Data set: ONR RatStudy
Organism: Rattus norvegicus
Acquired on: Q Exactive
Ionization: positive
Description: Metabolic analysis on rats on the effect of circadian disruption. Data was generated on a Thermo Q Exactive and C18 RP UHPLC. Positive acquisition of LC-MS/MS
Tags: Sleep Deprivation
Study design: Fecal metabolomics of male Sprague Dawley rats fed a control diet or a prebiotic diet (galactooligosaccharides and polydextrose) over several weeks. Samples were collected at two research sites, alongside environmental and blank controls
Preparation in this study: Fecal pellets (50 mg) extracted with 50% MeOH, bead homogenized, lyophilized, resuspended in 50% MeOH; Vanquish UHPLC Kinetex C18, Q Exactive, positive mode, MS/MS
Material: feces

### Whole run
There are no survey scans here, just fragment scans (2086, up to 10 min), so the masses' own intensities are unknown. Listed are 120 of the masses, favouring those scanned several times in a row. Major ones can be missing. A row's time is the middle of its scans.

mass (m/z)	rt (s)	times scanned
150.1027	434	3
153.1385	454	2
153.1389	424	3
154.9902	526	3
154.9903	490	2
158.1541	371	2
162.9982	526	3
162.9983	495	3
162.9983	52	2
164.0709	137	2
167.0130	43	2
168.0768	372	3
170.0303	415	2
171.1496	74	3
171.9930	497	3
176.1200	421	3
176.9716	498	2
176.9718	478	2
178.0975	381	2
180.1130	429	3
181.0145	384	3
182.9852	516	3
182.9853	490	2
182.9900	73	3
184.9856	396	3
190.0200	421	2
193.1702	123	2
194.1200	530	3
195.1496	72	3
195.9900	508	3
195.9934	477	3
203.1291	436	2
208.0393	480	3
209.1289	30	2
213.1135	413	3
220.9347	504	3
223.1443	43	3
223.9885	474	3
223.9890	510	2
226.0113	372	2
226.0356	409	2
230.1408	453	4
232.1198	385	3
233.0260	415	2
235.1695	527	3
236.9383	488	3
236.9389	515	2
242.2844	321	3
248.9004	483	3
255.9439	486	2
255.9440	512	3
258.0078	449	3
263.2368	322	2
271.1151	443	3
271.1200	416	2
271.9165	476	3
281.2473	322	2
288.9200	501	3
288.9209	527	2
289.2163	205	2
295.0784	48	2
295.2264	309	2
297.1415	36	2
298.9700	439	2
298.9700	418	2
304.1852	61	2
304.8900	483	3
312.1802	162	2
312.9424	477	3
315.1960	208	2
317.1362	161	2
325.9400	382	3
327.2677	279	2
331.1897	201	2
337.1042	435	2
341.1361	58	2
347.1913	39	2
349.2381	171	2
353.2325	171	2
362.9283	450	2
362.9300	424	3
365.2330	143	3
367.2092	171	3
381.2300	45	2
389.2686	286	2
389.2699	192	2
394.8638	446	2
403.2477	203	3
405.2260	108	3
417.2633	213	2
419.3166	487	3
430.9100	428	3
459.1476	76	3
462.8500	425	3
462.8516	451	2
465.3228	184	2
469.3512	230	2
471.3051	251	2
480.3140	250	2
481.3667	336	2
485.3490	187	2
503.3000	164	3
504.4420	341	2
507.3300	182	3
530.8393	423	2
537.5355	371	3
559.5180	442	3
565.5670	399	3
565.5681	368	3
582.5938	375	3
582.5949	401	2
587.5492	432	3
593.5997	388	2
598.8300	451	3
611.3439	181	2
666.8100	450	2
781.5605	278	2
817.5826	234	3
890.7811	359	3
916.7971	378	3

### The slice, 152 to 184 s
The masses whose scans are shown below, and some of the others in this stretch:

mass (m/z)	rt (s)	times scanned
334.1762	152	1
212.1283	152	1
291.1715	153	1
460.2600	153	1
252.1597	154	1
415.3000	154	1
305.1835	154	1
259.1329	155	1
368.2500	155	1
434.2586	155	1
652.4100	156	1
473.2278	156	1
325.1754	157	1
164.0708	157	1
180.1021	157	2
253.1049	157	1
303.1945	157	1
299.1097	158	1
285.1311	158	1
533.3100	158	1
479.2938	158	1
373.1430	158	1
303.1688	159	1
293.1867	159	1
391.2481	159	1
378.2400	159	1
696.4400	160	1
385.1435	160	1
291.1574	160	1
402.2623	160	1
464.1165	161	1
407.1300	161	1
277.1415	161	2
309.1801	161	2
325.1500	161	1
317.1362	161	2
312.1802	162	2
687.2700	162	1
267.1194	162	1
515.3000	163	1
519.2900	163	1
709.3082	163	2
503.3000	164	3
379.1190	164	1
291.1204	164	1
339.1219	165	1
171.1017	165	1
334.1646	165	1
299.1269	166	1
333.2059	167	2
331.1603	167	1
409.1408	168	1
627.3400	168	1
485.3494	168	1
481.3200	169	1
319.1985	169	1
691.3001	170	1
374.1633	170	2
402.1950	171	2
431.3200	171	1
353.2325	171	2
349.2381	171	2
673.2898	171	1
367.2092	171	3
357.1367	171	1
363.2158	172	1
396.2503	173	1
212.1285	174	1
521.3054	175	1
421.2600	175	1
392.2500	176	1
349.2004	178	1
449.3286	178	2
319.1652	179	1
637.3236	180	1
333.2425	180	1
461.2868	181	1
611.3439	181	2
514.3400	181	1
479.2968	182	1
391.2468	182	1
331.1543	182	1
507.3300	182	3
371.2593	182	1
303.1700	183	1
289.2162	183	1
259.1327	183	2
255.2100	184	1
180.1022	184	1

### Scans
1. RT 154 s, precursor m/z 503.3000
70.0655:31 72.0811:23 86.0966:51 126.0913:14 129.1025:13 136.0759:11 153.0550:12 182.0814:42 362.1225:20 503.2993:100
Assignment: Fragments with one fitting formula: 153.0550 C8H9O3+, 86.0966 C5H12N+, 72.0811 C4H10N+, 70.0655 C4H8N+. Possible markers: 86.0966 (leucine or isoleucine immonium), 70.0655 (proline immonium).

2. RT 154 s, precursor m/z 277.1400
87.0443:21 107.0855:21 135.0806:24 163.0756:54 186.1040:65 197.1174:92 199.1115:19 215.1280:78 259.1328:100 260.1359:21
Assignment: Fragments with one fitting formula: 107.0855 C8H11+, 87.0443 C4H7O2+.

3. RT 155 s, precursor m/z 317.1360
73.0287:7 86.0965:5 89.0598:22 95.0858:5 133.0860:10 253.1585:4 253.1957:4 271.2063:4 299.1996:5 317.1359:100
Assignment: Fragments with one fitting formula: 95.0858 C7H11+, 89.0598 C4H9O2+, 86.0965 C5H12N+, 73.0287 C3H5O2+. Possible markers: 89.0598 (polyethylene glycol unit), 86.0965 (leucine or isoleucine immonium).

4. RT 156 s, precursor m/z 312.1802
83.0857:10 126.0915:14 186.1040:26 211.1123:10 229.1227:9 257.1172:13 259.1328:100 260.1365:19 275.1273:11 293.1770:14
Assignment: Tentative composition C16H26NO5+. A better scan would help confirm this. (p = 0.77).
Peaks: 83.0857 C6H11+; 186.1040 C13H14O+•; 211.1123 C15H15O+; 229.1227 C15H17O2+; 259.1328 C16H19O3+ (loss of 2 H2O + NH3)

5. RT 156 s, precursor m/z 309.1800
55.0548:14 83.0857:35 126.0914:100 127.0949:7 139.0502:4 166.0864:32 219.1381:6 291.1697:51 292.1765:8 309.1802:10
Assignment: Tentative composition C14H26N2NaO4+. The call may need more than this one scan. (p = 0.57).
Peaks: 55.0548 C4H7+; 83.0857 C6H11+; 126.0914 C7H12NO+; 139.0502 C6H7N2O2+; 166.0864 C9H12NO2+; 219.1381 C14H19O2+; 291.1697 C14H24N2NaO3+ (loss of H2O); 309.1802 C14H26N2NaO4+ (precursor)

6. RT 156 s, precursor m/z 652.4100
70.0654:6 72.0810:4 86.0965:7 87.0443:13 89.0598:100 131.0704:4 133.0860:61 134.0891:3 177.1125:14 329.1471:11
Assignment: Likely HO-PEG14-OH, OCCOCCOCCOCCOCCOCCOCCOCCOCCOCCOCCOCCOCCOCCO (C28H58O15, [M+NH4]+). (p = 0.84). Class: Organooxygen compounds.
Peaks: 87.0443 C4H7O2+; 89.0598 C4H9O2+; 131.0704 C6H11O3+; 133.0860 C6H13O3+; 177.1125 C8H17O4+; 329.1471 C15H23NO7+•
Structure candidates for C28H58O15 [M+NH4]+, most likely first: HO-PEG14-OH, OCCOCCOCCOCCOCCOCCOCCOCCOCCOCCOCCOCCOCCOCCO (84%); not listed (16%)

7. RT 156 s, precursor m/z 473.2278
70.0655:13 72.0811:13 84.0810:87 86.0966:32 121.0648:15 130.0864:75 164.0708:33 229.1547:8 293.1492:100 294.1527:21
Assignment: Fragments with one fitting formula: 86.0966 C5H12N+, 84.0810 C5H10N+, 72.0811 C4H10N+, 70.0655 C4H8N+. Possible markers: 86.0966 (leucine or isoleucine immonium), 84.0810 (lysine or pipecolate immonium).

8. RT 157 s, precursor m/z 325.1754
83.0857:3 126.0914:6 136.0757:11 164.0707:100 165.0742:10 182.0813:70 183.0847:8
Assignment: Ion formula C19H26NaO3+; adduct and structure open. Another ion of the same compound would help confirm this. Much of the strong signal is not assigned to this ion.

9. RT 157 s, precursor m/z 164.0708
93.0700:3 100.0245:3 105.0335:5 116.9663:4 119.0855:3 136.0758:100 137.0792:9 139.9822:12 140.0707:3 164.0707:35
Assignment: Ion formula C9H10NO2+; adduct and structure open. A better scan would help confirm this. (p = 0.98).
Peaks: 105.0335 C7H5O+ (loss of C2H5NO); 136.0758 C8H10NO+ (loss of CO); 164.0707 C9H10NO2+ (precursor)
Structure candidates for C9H11NO3 [M+H-H2O]+, most likely first: Tyrosine, NC(Cc1ccc(O)cc1)C(=O)O (13%); not listed (87%)

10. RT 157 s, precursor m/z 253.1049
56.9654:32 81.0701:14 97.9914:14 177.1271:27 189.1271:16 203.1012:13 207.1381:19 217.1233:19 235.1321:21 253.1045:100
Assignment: Fragments with one fitting formula: 81.0701 C6H9+.

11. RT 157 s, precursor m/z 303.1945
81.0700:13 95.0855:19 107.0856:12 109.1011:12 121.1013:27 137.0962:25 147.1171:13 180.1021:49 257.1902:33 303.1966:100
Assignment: Mass differences fit CH2O2 to 257.1902. Fragments with one fitting formula: 147.1171 C11H15+, 121.1013 C9H13+, 109.1011 C8H13+, 107.0856 C8H11+, 95.0855 C7H11+, 81.0700 C6H9+.

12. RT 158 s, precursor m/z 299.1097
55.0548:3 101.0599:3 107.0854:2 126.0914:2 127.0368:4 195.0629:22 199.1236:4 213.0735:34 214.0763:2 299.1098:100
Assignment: Tentatively 3R-[3R-(3R-Hydroxybutyryloxy)-butyryloxy)buteric acid, CC(O)CC(=O)OC(C)CC(=O)OC(C)CC(=O)O (C12H20O7, [M+Na]+). (p = 0.55).
Peaks: 55.0548 C4H7+; 101.0599 C5H9O2+; 107.0854 C8H11+; 127.0368 C4H8NaO3+; 195.0629 C8H12NaO4+; 213.0735 C8H14NaO5+ (loss of C4H6O2); 299.1098 C12H20NaO7+ (precursor)
Structure candidates for C12H20O7 [M+Na]+, most likely first: 3R-[3R-(3R-Hydroxybutyryloxy)-butyryloxy)buteric acid, CC(O)CC(=O)OC(C)CC(=O)OC(C)CC(=O)O (55%); 2-[3-(4-hydroxybutanoyloxy)butanoyloxy]butanoic acid, CCC(OC(=O)CC(C)OC(=O)CCCO)C(=O)O (3%); not listed (42%)

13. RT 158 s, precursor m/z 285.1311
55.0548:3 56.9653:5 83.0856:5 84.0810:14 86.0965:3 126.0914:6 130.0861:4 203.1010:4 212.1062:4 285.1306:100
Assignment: Fragments with one fitting formula: 86.0965 C5H12N+, 84.0810 C5H10N+, 83.0856 C6H11+, 55.0548 C4H7+. Possible markers: 86.0965 (leucine or isoleucine immonium), 84.0810 (lysine or pipecolate immonium).

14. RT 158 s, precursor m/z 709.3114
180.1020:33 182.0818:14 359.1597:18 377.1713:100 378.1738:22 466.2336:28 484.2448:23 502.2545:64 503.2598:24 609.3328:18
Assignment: Unknown.

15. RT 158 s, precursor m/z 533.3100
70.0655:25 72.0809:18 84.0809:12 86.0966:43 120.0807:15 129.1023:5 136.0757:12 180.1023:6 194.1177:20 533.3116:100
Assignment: Fragments with one fitting formula: 120.0807 C8H10N+, 86.0966 C5H12N+, 84.0809 C5H10N+, 72.0809 C4H10N+, 70.0655 C4H8N+. Possible markers: 120.0807 (phenylalanine immonium), 86.0966 (leucine or isoleucine immonium), 84.0809 (lysine or pipecolate immonium).

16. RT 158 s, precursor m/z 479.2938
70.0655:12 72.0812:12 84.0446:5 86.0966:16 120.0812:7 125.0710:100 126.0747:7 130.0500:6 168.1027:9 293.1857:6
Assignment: Formula candidates: C26H43N2O4S+, score 0.37. Fragments with one fitting formula: 130.0500 C5H8NO3+, 120.0812 C8H10N+, 86.0966 C5H12N+, 84.0446 C4H6NO+, 72.0812 C4H10N+, 70.0655 C4H8N+. Possible markers: 86.0966 (leucine or isoleucine immonium).

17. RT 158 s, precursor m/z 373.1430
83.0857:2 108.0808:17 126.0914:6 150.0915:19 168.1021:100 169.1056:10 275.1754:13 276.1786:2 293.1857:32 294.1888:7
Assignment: Formula candidates: C16H25N2O6S+, score 0.29. Mass differences fit SO3 to 293.1857. Fragments with one fitting formula: 108.0808 C7H10N+.

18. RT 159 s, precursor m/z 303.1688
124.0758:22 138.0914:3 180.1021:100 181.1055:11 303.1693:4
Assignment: Tentative composition C17H23N2O3+. (p = 0.53).
Peaks: 124.0758 C7H10NO+; 180.1021 C10H14NO2+; 303.1693 C17H23N2O3+ (precursor)

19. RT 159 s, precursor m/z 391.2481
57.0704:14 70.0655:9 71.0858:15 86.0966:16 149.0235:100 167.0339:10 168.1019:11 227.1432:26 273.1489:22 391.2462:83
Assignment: Fragments with one fitting formula: 86.0966 C5H12N+, 71.0858 C5H11+, 70.0655 C4H8N+, 57.0704 C4H9+. Possible markers: 86.0966 (leucine or isoleucine immonium).

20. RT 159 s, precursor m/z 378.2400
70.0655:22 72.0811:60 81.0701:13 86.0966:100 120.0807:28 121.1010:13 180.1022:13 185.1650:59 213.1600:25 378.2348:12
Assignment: C20H32N3O4+; most likely C20H31N3O4 as [M+H]+. No structure assigned. (p = 0.87). Class: Polypeptides. A better scan would help confirm this.
Peaks: 70.0655 C4H8N+; 72.0811 C4H10N+; 81.0701 C6H9+; 86.0966 C5H12N+; 120.0807 C8H10N+; 121.1010 C9H13+; 180.1022 C10H14NO2+; 185.1650 C10H21N2O+; 213.1600 C11H21N2O2+; 378.2348 C20H32N3O4+ (precursor)
Structure candidates for C20H31N3O4 [M+H]+, most likely first: Val-Leu-Phe, CC(C)CC(NC(=O)C(N)C(C)C)C(=O)NC(Cc1ccccc1)C(=O)O (15%); Val-Ile-Phe, CCC(C)C(NC(=O)C(N)C(C)C)C(=O)NC(Cc1ccccc1)C(=O)O (6%); not listed (79%)

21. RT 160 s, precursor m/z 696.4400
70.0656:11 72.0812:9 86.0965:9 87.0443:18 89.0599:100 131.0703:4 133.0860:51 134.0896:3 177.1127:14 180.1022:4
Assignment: Likely HO-PEG15-OH, OCCOCCOCCOCCOCCOCCOCCOCCOCCOCCOCCOCCOCCOCCOCCO (C30H62O16, [M+NH4]+). (p = 0.86). Class: Organooxygen compounds.
Peaks: 87.0443 C4H7O2+; 89.0599 C4H9O2+; 131.0703 C6H11O3+; 133.0860 C6H13O3+; 177.1127 C8H17O4+
Structure candidates for C30H62O16 [M+NH4]+, most likely first: HO-PEG15-OH, OCCOCCOCCOCCOCCOCCOCCOCCOCCOCCOCCOCCOCCOCCOCCO (86%); not listed (14%)

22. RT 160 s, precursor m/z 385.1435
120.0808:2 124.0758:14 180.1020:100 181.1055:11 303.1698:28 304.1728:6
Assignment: Formula candidates: C17H25N2O6S+, score 0.16.

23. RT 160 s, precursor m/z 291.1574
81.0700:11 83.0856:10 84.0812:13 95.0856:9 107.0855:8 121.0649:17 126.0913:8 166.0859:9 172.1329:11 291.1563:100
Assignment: Fragments with one fitting formula: 107.0855 C8H11+, 95.0856 C7H11+, 84.0812 C5H10N+, 83.0856 C6H11+, 81.0700 C6H9+. Possible markers: 84.0812 (lysine or pipecolate immonium).

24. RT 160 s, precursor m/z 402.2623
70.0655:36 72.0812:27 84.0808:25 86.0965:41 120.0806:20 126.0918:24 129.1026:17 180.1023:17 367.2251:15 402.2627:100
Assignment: Tentative composition C24H36NO4+. A better scan would help confirm this. (p = 0.79).
Peaks: 70.0655 C4H8N+; 72.0812 C4H10N+; 84.0808 C5H10N+; 86.0965 C5H12N+; 120.0806 C8H10N+; 126.0918 C7H12NO+; 180.1023 C10H14NO2+; 367.2251 C24H31O3+ (loss of H2O + NH3); 402.2627 C24H36NO4+ (precursor)
Structure candidates for C24H32O4 [M+NH4]+, most likely first: Resibufogenin, CC12CCC(O)CC1CCC1C2CCC2(C)C(c3ccc(=O)oc3)CC3OC312 (19%); not listed (81%)

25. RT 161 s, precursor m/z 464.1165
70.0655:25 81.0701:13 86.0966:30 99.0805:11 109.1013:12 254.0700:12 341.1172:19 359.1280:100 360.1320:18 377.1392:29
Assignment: Fragments with one fitting formula: 109.1013 C8H13+, 86.0966 C5H12N+, 81.0701 C6H9+, 70.0655 C4H8N+. Possible markers: 86.0966 (leucine or isoleucine immonium), 70.0655 (proline immonium).

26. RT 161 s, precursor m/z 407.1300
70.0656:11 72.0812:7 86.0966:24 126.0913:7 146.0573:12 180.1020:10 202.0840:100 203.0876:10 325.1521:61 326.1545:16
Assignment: Fragments with one fitting formula: 86.0966 C5H12N+, 72.0812 C4H10N+, 70.0656 C4H8N+. Possible markers: 86.0966 (leucine or isoleucine immonium).

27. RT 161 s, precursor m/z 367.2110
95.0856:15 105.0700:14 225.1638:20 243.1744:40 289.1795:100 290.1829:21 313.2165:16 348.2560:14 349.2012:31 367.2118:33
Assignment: Formula candidates: C21H27N4O2+, score 0.09. Mass differences fit H2O to 349.2012. Fragments with one fitting formula: 105.0700 C8H9+, 95.0856 C7H11+.

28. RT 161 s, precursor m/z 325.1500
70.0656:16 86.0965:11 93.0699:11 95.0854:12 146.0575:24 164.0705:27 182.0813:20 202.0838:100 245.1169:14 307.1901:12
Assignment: Fragments with one fitting formula: 95.0854 C7H11+, 93.0699 C7H9+, 86.0965 C5H12N+, 70.0656 C4H8N+. Possible markers: 70.0656 (proline immonium).

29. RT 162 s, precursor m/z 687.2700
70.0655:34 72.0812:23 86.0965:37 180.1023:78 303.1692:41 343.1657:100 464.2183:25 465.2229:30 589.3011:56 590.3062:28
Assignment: Tentative composition C33H43N4O10S+. (p = 0.54).
Peaks: 70.0655 C4H8N+; 72.0812 C4H10N+; 86.0965 C5H12N+; 180.1023 C10H14NO2+; 303.1692 C17H23N2O3+; 589.3011 C33H41N4O6+ (loss of H2O4S)

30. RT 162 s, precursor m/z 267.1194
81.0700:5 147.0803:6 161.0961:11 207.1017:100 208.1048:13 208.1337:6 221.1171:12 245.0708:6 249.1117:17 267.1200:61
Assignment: Tentative composition C12H20NaO5+. A better scan would help confirm this. (p = 0.78).
Peaks: 81.0700 C6H9+; 147.0803 C10H11O+; 161.0961 C11H13O+; 207.1017 C12H15O3+; 267.1200 C12H20NaO5+ (precursor)

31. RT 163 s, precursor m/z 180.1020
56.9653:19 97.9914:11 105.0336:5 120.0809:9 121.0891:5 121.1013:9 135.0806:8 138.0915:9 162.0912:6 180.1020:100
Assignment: Ion formula C10H14NO2+; adduct and structure open. (p = 0.99).
Peaks: 105.0336 C7H5O+ (loss of C3H9NO); 120.0809 C8H10N+ (loss of C2H4O2); 121.0891 C8H11N+•; 121.1013 C9H13+ (loss of CHNO2); 135.0806 C9H11O+ (loss of CH3NO); 138.0915 C8H12NO+ (loss of C2H2O); 162.0912 C10H12NO+ (loss of H2O); 180.1020 C10H14NO2+ (precursor)

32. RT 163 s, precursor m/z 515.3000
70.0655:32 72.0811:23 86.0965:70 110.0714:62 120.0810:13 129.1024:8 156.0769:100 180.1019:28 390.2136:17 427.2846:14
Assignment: Fragments with one fitting formula: 120.0810 C8H10N+, 86.0965 C5H12N+, 72.0811 C4H10N+, 70.0655 C4H8N+. Possible markers: 86.0965 (leucine or isoleucine immonium), 70.0655 (proline immonium).

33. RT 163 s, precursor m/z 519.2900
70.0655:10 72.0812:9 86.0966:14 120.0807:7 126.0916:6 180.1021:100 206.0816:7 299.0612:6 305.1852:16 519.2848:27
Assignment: Fragments with one fitting formula: 120.0807 C8H10N+, 86.0966 C5H12N+, 72.0812 C4H10N+, 70.0655 C4H8N+.

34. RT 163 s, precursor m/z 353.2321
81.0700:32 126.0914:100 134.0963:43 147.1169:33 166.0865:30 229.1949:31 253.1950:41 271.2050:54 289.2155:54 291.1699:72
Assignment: Mass differences fit CH2O2 + H2O to 289.2155. Fragments with one fitting formula: 147.1169 C11H15+, 134.0963 C9H12N+, 81.0700 C6H9+.

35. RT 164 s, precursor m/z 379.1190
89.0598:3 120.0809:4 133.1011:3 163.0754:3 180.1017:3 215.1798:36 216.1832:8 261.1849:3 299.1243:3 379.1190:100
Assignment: Fragments with one fitting formula: 133.1011 C10H13+, 120.0809 C8H10N+, 89.0598 C4H9O2+.

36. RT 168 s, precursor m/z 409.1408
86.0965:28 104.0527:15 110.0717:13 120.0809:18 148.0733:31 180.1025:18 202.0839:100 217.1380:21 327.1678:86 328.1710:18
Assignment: Fragments with one fitting formula: 120.0809 C8H10N+, 86.0965 C5H12N+. Possible markers: 120.0809 (phenylalanine immonium), 86.0965 (leucine or isoleucine immonium).

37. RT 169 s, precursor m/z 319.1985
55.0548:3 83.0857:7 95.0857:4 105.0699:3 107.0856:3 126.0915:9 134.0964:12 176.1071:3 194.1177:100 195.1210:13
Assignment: Formula candidates: C13H27N4O5+, score 0.10. Fragments with one fitting formula: 134.0964 C9H12N+, 83.0857 C6H11+.

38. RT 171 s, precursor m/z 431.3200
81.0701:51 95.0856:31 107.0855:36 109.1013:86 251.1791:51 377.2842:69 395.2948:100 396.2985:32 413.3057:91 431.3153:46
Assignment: Fragments with one fitting formula: 109.1013 C8H13+, 107.0855 C8H11+, 95.0856 C7H11+, 81.0701 C6H9+.

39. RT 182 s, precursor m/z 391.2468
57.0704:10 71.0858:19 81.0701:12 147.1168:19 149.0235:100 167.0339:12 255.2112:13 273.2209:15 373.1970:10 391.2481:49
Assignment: C23H35O5+; most likely C23H34O5 as [M+H]+. No structure assigned. (p = 0.73).
Peaks: 57.0704 C4H9+; 71.0858 C5H11+; 81.0701 C6H9+; 147.1168 C11H15+; 149.0235 C8H5O3+; 167.0339 C8H7O4+; 255.2112 C19H27+; 273.2209 C19H29O+; 391.2481 C23H35O5+ (precursor)
Structure candidates for C23H34O5 [M+H]+, most likely first: ALFADOLONE (aDOLONE) ACETATE, BP STANDARD, CC(=O)OCC(=O)C1CCC2C3CCC4CC(O)CCC4(C)C3C(=O)CC12C (36%); CC(=O)OC1CCC2C3CCC4CC5(OC(C)=O)OC5CC4(C)C3CCC12C (18%); CC12CCC(=O)CC1CCC1C2CCC2(C)C(OC(=O)CCC(=O)O)CCC12 (5%); CC(=O)OC1CC2(C)C(CCC3C4CC=C(C(C)=O)C4(C)CCC32)C(O)C1O (3%); not listed (38%)

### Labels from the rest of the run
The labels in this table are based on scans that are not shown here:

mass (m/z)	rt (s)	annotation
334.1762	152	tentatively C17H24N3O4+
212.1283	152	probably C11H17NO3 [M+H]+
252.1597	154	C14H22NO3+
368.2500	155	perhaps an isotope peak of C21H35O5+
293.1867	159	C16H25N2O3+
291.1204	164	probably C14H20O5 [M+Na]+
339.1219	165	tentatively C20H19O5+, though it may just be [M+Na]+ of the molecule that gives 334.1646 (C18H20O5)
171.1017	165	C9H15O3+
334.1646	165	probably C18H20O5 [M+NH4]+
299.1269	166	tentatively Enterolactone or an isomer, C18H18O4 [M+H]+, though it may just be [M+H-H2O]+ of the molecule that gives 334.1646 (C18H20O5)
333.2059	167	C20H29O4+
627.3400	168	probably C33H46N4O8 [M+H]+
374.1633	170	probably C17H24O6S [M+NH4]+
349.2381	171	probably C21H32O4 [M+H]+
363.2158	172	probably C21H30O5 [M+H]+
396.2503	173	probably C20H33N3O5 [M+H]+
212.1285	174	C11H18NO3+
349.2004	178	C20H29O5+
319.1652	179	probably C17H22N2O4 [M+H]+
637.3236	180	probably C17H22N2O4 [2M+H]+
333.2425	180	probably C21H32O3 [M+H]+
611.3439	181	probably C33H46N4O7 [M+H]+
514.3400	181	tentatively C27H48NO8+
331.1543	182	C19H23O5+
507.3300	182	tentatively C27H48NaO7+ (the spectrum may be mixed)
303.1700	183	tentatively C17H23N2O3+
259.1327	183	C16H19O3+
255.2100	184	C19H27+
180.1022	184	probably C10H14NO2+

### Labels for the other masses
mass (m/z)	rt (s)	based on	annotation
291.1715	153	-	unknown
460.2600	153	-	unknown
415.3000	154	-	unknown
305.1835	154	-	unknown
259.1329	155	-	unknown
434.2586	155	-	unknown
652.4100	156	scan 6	likely HO-PEG14-OH, C28H58O15 [M+NH4]+, usually a lab contaminant
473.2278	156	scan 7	unknown
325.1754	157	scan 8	probably C19H26NaO3+ (the spectrum may be mixed)
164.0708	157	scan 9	probably C9H10NO2+
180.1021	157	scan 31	C10H14NO2+
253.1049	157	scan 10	unknown
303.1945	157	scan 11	unknown
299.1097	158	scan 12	tentatively 3R-[3R-(3R-Hydroxybutyryloxy)-butyryloxy)buteric acid, C12H20O7 [M+Na]+
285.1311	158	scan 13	unknown
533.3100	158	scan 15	unknown
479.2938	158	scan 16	unknown
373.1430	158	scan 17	unknown
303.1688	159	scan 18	tentatively C17H23N2O3+
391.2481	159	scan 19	unknown
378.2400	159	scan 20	probably C20H31N3O4 [M+H]+
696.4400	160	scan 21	likely HO-PEG15-OH, C30H62O16 [M+NH4]+, usually a lab contaminant
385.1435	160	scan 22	unknown
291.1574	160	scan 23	unknown
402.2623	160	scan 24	tentatively C24H36NO4+
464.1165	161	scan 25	unknown
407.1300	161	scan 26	unknown
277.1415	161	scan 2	unknown
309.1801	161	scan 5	tentatively C14H26N2NaO4+
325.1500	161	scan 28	unknown
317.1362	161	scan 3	unknown
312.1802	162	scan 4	tentatively C16H26NO5+
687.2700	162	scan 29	tentatively C33H43N4O10S+
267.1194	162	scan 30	tentatively C12H20NaO5+
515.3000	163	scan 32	unknown
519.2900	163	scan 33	unknown
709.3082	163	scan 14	unknown
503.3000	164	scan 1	unknown
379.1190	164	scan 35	unknown
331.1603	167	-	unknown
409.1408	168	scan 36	unknown
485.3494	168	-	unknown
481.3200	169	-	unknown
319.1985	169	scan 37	unknown
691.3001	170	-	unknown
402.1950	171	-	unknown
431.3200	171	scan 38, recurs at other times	unknown (perhaps background, or a peak's tail)
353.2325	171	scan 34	unknown
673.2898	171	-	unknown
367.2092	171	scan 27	unknown
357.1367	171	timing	probably [M+H]+ of the molecule that gives 374.1633 (C17H24O6S)
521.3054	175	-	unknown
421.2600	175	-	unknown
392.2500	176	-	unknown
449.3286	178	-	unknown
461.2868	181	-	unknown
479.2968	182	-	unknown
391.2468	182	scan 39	probably C23H34O5 [M+H]+
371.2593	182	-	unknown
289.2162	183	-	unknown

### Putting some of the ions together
- At 170 s, 2 masses probably come from one molecule, C17H24O6S: 374.1633 [M+NH4]+ and 357.1367 [M+H]+.